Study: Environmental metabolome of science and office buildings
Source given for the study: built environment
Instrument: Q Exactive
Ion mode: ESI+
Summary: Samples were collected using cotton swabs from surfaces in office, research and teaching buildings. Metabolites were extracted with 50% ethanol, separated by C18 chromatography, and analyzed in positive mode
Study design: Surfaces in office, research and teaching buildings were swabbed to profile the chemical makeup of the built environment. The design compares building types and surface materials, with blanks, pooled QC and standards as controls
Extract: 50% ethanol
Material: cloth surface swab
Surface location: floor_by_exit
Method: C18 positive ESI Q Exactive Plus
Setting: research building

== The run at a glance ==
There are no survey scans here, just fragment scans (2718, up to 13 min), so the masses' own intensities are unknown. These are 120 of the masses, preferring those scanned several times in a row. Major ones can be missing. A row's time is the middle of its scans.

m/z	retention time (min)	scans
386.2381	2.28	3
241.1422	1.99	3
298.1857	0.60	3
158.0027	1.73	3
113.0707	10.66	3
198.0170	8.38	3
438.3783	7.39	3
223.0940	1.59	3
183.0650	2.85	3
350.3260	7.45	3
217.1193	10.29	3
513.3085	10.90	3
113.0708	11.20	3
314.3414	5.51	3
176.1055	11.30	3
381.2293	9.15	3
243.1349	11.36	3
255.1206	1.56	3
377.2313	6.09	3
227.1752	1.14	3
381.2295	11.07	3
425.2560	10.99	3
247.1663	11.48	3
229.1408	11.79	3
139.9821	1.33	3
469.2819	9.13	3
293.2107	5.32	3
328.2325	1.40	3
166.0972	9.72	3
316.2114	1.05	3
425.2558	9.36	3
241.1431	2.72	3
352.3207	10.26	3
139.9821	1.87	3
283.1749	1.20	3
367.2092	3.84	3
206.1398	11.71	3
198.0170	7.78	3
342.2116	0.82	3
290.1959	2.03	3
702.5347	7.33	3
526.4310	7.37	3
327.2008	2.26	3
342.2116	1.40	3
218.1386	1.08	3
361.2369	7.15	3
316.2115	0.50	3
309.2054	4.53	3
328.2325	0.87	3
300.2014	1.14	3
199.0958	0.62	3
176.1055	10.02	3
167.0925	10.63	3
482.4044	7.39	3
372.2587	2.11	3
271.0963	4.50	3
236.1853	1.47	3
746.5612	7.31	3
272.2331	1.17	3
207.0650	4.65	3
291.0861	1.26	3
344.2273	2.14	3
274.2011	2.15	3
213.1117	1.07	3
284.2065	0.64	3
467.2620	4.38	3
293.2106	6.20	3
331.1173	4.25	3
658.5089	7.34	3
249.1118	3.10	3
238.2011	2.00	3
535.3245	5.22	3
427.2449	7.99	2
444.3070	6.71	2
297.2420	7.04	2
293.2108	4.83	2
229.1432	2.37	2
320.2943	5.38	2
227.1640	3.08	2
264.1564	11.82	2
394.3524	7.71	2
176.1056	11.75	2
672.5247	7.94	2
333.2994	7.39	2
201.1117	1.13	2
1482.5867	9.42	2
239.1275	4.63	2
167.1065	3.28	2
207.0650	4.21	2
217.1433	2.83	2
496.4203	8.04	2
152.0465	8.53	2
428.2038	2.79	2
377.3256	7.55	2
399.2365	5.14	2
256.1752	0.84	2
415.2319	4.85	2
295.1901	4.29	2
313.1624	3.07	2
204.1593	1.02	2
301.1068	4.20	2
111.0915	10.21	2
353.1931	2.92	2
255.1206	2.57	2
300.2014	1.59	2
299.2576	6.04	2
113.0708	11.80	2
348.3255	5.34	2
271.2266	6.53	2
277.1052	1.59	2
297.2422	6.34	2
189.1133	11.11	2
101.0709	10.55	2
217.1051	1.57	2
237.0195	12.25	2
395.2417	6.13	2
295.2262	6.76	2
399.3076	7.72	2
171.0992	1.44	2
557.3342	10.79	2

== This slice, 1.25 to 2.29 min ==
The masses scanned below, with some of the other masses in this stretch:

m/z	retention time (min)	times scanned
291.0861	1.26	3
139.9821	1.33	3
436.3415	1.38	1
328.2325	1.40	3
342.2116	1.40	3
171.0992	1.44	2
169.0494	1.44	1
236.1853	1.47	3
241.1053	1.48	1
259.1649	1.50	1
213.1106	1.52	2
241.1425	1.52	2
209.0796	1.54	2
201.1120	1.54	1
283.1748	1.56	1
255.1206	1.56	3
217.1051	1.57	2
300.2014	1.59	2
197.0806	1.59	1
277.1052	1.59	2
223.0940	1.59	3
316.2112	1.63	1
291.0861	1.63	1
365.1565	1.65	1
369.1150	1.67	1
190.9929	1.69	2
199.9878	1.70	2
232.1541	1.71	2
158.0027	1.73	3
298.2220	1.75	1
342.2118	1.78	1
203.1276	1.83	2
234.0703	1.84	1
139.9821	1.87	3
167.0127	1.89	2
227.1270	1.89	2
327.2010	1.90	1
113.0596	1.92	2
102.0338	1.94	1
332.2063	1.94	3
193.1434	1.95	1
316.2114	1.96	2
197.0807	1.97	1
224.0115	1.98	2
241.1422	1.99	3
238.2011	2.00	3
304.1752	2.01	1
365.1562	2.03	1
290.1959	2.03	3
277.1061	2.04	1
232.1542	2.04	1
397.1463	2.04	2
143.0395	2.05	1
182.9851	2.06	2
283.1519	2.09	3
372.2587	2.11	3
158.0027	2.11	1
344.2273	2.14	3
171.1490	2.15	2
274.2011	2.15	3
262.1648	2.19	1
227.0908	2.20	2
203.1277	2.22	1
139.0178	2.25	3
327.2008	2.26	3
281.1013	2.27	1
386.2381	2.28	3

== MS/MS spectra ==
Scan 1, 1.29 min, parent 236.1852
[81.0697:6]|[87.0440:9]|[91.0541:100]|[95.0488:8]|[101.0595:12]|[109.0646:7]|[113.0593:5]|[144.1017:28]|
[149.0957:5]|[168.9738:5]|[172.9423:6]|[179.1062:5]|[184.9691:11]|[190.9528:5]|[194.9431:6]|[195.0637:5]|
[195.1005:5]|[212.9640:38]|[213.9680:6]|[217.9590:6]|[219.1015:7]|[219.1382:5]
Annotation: Fragment formulas: 101.0595 C5H9O2+, 91.0541 C7H7+, 87.0440 C4H7O2+. Tentative composition C11H26NO4+.

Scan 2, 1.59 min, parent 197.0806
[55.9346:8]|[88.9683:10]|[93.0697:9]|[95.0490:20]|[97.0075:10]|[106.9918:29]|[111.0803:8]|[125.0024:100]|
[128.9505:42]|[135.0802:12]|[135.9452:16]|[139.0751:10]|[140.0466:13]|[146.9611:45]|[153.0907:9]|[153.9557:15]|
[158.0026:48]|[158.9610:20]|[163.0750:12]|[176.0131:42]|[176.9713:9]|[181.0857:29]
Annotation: Ion C10H13O4+, likely [M+H]+ of C10H12O4; structure open. Much of the strong signal is not assigned to this ion.

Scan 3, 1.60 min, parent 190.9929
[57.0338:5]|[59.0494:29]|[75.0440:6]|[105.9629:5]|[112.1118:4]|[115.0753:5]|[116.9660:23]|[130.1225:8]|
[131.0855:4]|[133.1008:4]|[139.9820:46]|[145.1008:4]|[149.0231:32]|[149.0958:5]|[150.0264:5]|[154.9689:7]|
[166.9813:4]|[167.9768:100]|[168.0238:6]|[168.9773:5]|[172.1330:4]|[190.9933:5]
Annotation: Likely inorganic or metal-containing ion.

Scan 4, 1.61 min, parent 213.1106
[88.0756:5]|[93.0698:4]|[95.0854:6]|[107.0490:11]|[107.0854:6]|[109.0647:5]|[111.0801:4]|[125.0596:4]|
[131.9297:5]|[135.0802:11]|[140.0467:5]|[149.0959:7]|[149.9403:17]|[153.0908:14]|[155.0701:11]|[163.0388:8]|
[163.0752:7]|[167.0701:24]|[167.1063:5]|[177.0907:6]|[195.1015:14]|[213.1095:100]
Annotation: Neutral losses: 2 H2O to 177.0907, CH2O2 to 167.1063. Fragments with one fitting formula: 155.0701 C8H11O3+, 149.0959 C10H13O+, 135.0802 C9H11O+, 107.0854 C8H11+, 107.0490 C7H7O+.

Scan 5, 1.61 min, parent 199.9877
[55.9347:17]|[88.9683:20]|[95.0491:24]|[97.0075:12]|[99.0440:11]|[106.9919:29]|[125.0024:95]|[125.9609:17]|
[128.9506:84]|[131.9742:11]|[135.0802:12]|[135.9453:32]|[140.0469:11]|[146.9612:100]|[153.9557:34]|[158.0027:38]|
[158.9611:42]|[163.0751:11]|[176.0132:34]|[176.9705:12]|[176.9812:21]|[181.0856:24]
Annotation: Reads as iron adduct ion (FeC5H8N2O3+).

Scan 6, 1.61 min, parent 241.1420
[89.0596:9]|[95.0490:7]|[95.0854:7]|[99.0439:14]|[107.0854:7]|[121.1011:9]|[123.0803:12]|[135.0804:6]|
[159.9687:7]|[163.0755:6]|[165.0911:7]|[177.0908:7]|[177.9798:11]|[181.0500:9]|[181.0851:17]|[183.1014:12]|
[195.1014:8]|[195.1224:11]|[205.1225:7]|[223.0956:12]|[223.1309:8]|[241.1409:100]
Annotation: Neutral losses: H2O to 223.1309, C2H6O to 195.1014, C6H10O4 to 95.0854. Fragments with one fitting formula: 123.0803 C8H11O+, 121.1011 C9H13+, 99.0439 C5H7O2+, 95.0490 C6H7O+, 89.0596 C4H9O2+. Commonly read as 89.0596 (polyethylene glycol unit), though other structures fit.

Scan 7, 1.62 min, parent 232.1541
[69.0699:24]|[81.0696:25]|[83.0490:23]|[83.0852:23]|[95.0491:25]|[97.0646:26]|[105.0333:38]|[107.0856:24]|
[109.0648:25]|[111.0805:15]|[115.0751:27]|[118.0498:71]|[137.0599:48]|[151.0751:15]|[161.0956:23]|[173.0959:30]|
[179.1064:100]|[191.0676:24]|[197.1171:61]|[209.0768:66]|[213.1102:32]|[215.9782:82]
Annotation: Neutral losses: H2O + NH3 to 197.1171. Fragment formulas: 197.1171 C11H17O3+, 179.1064 C11H15O2+, 137.0599 C8H9O2+, 105.0333 C7H5O+. Tentative composition C11H22NO4+.

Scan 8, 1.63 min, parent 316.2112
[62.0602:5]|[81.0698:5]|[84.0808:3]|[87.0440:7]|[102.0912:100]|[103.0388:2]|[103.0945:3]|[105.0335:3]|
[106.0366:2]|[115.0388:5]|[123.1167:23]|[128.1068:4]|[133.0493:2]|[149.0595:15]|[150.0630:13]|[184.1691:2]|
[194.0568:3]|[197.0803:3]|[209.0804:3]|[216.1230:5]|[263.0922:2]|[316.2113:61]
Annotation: Ion C16H30NO5+, likely [M+H]+ of C16H29NO5; structure open.
Candidates for C16H29NO5 [M+H]+, with the chance of each:
COC(=O)CCC(=O)OCCN1C(C)(C)CC(O)CC1(C)C, p=0.11
CC1(C)CC(OC(=O)CCCC(=O)O)CC(C)(C)N1CCO (in silico), p=0.03
COC(=O)CCC(=O)OC1CC(C)(C)N(CCO)C(C)(C)C1 (in silico), p=0.03
none of these, p=0.83

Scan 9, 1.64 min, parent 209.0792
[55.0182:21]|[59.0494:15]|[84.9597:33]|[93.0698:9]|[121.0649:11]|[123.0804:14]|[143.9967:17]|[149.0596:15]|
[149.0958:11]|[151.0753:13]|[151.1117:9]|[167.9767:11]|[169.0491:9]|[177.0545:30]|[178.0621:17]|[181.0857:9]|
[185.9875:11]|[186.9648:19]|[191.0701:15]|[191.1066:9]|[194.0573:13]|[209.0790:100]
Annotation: Fragments with one fitting formula: 151.0753 C9H11O2+, 123.0804 C8H11O+, 121.0649 C8H9O+, 59.0494 C3H7O+, 55.0182 C3H3O+.

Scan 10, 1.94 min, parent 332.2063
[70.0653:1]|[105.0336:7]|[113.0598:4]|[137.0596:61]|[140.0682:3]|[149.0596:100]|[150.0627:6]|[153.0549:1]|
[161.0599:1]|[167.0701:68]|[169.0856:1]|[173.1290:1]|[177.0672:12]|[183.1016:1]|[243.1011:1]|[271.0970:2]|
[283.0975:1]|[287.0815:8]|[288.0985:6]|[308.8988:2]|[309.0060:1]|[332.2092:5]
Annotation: Ion C16H30NO6+, likely [M+NH4]+ of C16H26O6; structure open. This scan alone may not settle the call.

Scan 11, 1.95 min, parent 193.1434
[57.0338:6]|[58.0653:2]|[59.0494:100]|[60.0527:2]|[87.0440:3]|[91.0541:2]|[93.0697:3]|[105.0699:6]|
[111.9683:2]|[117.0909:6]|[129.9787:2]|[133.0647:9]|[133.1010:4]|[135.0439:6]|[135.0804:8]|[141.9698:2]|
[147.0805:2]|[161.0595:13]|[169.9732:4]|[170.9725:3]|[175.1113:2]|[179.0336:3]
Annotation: Ion C9H21O4+, likely [M+H]+ of C9H20O4; structure open. Class: Organooxygen compounds.
Candidates for C9H20O4 [M+H]+, with the chance of each:
2-[2-(2-hydroxypropoxy)propoxy]propan-1-ol, CC(O)COC(C)COC(C)CO, p=0.11
none of these, p=0.89

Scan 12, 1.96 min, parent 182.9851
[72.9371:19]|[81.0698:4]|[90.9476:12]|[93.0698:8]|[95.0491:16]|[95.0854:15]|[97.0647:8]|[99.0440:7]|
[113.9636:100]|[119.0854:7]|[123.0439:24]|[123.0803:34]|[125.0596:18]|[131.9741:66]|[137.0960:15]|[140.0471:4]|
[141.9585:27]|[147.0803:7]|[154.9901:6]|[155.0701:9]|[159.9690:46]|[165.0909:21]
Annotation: Reads as iron adduct ion (FeC5H7N2O2+). This scan alone may not settle the call.

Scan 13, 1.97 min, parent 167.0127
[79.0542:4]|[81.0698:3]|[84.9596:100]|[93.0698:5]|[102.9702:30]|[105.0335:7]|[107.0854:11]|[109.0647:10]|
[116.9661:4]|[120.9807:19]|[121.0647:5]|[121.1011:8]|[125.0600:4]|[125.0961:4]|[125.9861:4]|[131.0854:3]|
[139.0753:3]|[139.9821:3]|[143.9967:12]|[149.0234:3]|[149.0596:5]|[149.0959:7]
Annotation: Likely inorganic or metal-containing ion.

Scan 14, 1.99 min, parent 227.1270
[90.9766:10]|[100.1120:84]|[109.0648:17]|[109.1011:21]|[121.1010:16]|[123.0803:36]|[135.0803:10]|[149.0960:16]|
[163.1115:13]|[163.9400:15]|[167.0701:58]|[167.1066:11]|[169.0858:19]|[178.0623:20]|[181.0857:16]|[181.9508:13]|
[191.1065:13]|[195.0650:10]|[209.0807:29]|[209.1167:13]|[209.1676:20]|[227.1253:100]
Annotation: Neutral losses: H2O to 209.1167, 2 H2O to 191.1065, C2H6O to 181.0857, CH2O2 + H2O to 163.1115. Fragments with one fitting formula: 149.0960 C10H13O+, 123.0803 C8H11O+, 121.1010 C9H13+, 109.1011 C8H13+, 109.0648 C7H9O+.

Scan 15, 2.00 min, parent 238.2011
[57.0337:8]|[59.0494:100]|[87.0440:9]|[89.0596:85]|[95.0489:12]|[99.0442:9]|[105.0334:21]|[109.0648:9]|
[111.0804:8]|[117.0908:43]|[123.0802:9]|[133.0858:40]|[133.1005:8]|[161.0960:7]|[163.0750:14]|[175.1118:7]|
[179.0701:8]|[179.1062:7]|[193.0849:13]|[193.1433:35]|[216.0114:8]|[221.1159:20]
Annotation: Neutral losses: C2H7N to 193.1433. Tentative composition C11H28NO4+.

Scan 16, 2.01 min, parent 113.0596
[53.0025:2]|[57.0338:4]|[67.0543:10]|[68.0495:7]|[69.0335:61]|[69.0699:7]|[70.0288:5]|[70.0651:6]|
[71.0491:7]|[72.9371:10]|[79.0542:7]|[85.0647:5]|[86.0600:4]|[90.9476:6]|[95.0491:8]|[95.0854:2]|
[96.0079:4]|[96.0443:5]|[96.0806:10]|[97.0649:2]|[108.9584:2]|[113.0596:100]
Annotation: Neutral losses: H2O to 95.0491, C2H2O to 71.0491, CO2 to 69.0699, CH2O2 to 67.0543. Fragments with one fitting formula: 95.0491 C6H7O+, 79.0542 C6H7+, 71.0491 C4H7O+, 69.0335 C4H5O+, 67.0543 C5H7+.

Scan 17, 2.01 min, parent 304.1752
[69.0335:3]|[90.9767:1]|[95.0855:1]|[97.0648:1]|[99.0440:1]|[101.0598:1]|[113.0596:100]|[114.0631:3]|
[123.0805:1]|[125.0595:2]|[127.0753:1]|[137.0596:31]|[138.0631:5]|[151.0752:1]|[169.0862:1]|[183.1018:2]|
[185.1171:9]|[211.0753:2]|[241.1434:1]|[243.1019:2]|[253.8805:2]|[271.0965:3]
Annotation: Assigned product ions: 185.1171 C10H17O3+, 137.0596 C8H9O2+, 113.0596 C6H9O2+. Likely C=C(C)C(=O)OCCOCCOCCOC(=O)C(=C)C (C14H22O6, [M+NH4]+). Class: Carboxylic acids and derivatives.
Candidates for C14H22O6 [M+NH4]+, with the chance of each:
C=C(C)C(=O)OCCOCCOCCOC(=O)C(=C)C, p=0.75
none of these, p=0.25

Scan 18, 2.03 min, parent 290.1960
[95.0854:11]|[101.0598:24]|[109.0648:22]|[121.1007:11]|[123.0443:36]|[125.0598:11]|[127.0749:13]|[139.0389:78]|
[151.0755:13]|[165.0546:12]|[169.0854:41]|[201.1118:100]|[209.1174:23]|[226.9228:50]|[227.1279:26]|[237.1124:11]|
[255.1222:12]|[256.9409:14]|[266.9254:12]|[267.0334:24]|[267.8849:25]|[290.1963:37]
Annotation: Tentative composition C14H28NO5+. This scan alone may not settle the call.

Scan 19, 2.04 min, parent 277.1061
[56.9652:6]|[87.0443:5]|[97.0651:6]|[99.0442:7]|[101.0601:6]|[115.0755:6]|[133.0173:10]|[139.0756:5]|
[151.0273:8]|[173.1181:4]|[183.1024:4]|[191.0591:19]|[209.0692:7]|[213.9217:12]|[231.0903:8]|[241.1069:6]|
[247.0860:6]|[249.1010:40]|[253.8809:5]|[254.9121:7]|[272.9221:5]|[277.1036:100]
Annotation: Fragments with one fitting formula: 115.0755 C6H11O2+, 101.0601 C5H9O2+, 99.0442 C5H7O2+, 97.0651 C6H9O+, 87.0443 C4H7O2+.

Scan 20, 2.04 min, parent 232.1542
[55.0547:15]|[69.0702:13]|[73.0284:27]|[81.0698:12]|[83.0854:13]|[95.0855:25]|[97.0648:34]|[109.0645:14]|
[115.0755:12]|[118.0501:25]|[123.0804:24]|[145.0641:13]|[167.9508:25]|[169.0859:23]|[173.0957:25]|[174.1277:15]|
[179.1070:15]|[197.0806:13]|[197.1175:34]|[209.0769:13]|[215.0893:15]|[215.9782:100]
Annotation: Neutral losses: H2O + NH3 to 197.1175. Fragments: 197.1175 C11H17O3+, 169.0859 C9H13O3+, 123.0804 C8H11O+, 97.0648 C6H9O+, 95.0855 C7H11+, 73.0284 C3H5O2+. The ion is C11H22NO4+.

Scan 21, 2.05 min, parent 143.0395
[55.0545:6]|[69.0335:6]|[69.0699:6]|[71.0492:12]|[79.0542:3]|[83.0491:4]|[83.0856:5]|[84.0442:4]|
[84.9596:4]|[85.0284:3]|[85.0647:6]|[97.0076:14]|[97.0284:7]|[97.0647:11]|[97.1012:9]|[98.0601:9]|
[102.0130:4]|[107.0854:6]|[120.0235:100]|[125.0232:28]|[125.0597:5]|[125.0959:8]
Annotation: Fragments with one fitting formula: 98.0601 C5H8NO+, 97.0647 C6H9O+, 71.0492 C4H7O+, 69.0699 C5H9+, 69.0335 C4H5O+.

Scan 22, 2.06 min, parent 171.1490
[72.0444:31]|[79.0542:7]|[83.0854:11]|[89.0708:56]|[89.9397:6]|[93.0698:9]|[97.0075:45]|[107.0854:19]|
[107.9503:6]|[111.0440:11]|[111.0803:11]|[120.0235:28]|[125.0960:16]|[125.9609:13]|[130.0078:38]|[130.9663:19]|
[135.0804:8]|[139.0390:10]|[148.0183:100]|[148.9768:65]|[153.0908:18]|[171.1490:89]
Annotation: Tentative composition C9H19N2O+. This scan alone may not settle the call. Much of the strong signal is not assigned to this ion.

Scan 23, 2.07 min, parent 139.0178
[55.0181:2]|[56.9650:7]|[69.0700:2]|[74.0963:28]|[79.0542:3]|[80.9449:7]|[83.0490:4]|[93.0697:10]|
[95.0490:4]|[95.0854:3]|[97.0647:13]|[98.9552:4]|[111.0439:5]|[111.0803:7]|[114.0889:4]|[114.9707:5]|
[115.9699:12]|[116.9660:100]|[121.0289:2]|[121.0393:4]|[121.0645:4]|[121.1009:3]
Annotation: No confident match or formula.

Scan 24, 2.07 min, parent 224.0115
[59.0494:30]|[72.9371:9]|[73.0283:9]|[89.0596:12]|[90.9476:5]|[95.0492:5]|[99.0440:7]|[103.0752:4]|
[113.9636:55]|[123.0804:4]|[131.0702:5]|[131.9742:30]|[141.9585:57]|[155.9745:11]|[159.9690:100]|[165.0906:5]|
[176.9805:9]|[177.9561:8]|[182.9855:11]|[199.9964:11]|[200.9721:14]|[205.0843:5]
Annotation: Reads as iron adduct ion (FeC7H10N3O2+).

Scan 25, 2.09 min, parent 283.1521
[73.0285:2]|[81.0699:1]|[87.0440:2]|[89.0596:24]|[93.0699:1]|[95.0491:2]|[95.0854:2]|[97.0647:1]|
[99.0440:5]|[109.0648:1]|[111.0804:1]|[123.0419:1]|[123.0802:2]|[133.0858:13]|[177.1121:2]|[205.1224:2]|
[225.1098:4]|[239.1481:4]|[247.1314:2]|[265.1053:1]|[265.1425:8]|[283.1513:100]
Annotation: Neutral losses: H2O to 265.1425, 2 H2O to 247.1314. Fragments with one fitting formula: 133.0858 C6H13O3+, 99.0440 C5H7O2+, 95.0491 C6H7O+, 89.0596 C4H9O2+, 73.0285 C3H5O2+. Commonly read as 133.0858 (polyethylene glycol unit), 89.0596 (polyethylene glycol unit), though other structures fit.

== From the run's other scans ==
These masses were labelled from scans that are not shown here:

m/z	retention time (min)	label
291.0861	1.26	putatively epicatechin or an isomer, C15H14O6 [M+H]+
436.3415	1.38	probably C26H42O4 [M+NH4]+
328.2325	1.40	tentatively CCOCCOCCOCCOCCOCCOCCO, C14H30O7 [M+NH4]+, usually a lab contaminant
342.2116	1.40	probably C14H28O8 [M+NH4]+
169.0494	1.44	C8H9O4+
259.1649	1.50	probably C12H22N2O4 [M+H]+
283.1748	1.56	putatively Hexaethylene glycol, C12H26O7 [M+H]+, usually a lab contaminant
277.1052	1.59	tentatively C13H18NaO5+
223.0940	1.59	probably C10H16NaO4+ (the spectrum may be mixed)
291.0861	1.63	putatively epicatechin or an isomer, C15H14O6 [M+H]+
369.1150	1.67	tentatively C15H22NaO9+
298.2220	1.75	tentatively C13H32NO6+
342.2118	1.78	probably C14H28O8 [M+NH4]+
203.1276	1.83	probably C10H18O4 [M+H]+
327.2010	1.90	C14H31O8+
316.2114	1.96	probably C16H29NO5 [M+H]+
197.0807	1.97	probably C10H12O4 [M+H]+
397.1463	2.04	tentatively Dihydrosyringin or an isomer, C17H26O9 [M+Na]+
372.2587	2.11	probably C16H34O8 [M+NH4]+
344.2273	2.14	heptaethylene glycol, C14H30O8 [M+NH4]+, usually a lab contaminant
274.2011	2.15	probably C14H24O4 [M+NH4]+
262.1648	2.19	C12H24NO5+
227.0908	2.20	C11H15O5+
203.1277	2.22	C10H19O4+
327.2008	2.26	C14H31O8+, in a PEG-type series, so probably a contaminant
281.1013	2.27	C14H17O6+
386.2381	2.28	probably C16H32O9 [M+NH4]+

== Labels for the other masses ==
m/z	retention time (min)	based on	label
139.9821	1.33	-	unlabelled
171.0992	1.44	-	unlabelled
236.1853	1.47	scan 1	tentatively C11H26NO4+
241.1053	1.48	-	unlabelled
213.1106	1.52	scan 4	unlabelled
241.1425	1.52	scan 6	unlabelled
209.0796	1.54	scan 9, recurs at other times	unlabelled (perhaps background, or a peak's tail)
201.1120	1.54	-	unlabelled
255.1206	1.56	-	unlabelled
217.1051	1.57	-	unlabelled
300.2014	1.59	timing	probably [M+NH4]+ of the molecule that gives 283.1748 (putatively Hexaethylene glycol), usually a lab contaminant
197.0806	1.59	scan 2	probably C10H12O4 [M+H]+ (the spectrum may be mixed)
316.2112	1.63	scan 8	probably C16H29NO5 [M+H]+
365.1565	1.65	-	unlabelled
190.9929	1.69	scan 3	probably an inorganic or metal-containing ion
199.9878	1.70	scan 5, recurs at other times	probably an iron adduct ion (perhaps background, or a peak's tail)
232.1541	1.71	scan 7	tentatively C11H22NO4+
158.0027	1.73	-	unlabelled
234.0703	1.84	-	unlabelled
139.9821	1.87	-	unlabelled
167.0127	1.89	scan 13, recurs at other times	probably an inorganic or metal-containing ion (perhaps background, or a peak's tail)
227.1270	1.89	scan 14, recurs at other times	unlabelled (perhaps background, or a peak's tail)
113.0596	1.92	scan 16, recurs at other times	unlabelled (perhaps background, or a peak's tail)
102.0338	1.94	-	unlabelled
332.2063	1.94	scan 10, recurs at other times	probably C16H26O6 [M+NH4]+ (perhaps background, or a peak's tail)
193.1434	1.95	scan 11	probably C9H20O4 [M+H]+
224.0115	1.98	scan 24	probably an iron adduct ion
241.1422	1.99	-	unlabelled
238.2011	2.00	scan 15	tentatively C11H28NO4+
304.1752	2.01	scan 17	likely C=C(C)C(=O)OCCOCCOCCOC(=O)C(=C)C, C14H22O6 [M+NH4]+, usually a lab contaminant
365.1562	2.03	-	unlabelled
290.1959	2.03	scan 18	tentatively C14H28NO5+
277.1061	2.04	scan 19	unlabelled
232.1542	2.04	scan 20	C11H22NO4+
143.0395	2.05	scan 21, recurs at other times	unlabelled (perhaps background, or a peak's tail)
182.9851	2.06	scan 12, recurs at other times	probably an iron adduct ion (perhaps background, or a peak's tail)
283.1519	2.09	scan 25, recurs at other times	unlabelled (perhaps background, or a peak's tail)
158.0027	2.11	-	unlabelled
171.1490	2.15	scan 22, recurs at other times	tentatively C9H19N2O+ (the spectrum may be mixed) (perhaps background, or a peak's tail)
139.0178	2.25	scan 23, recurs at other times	unlabelled (perhaps background, or a peak's tail)

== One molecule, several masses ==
- At 1.56 min, 2 masses probably come from one molecule, putatively Hexaethylene glycol (C12H26O7), usually a lab contaminant: 283.1748 [M+H]+ and 300.2014 [M+NH4]+.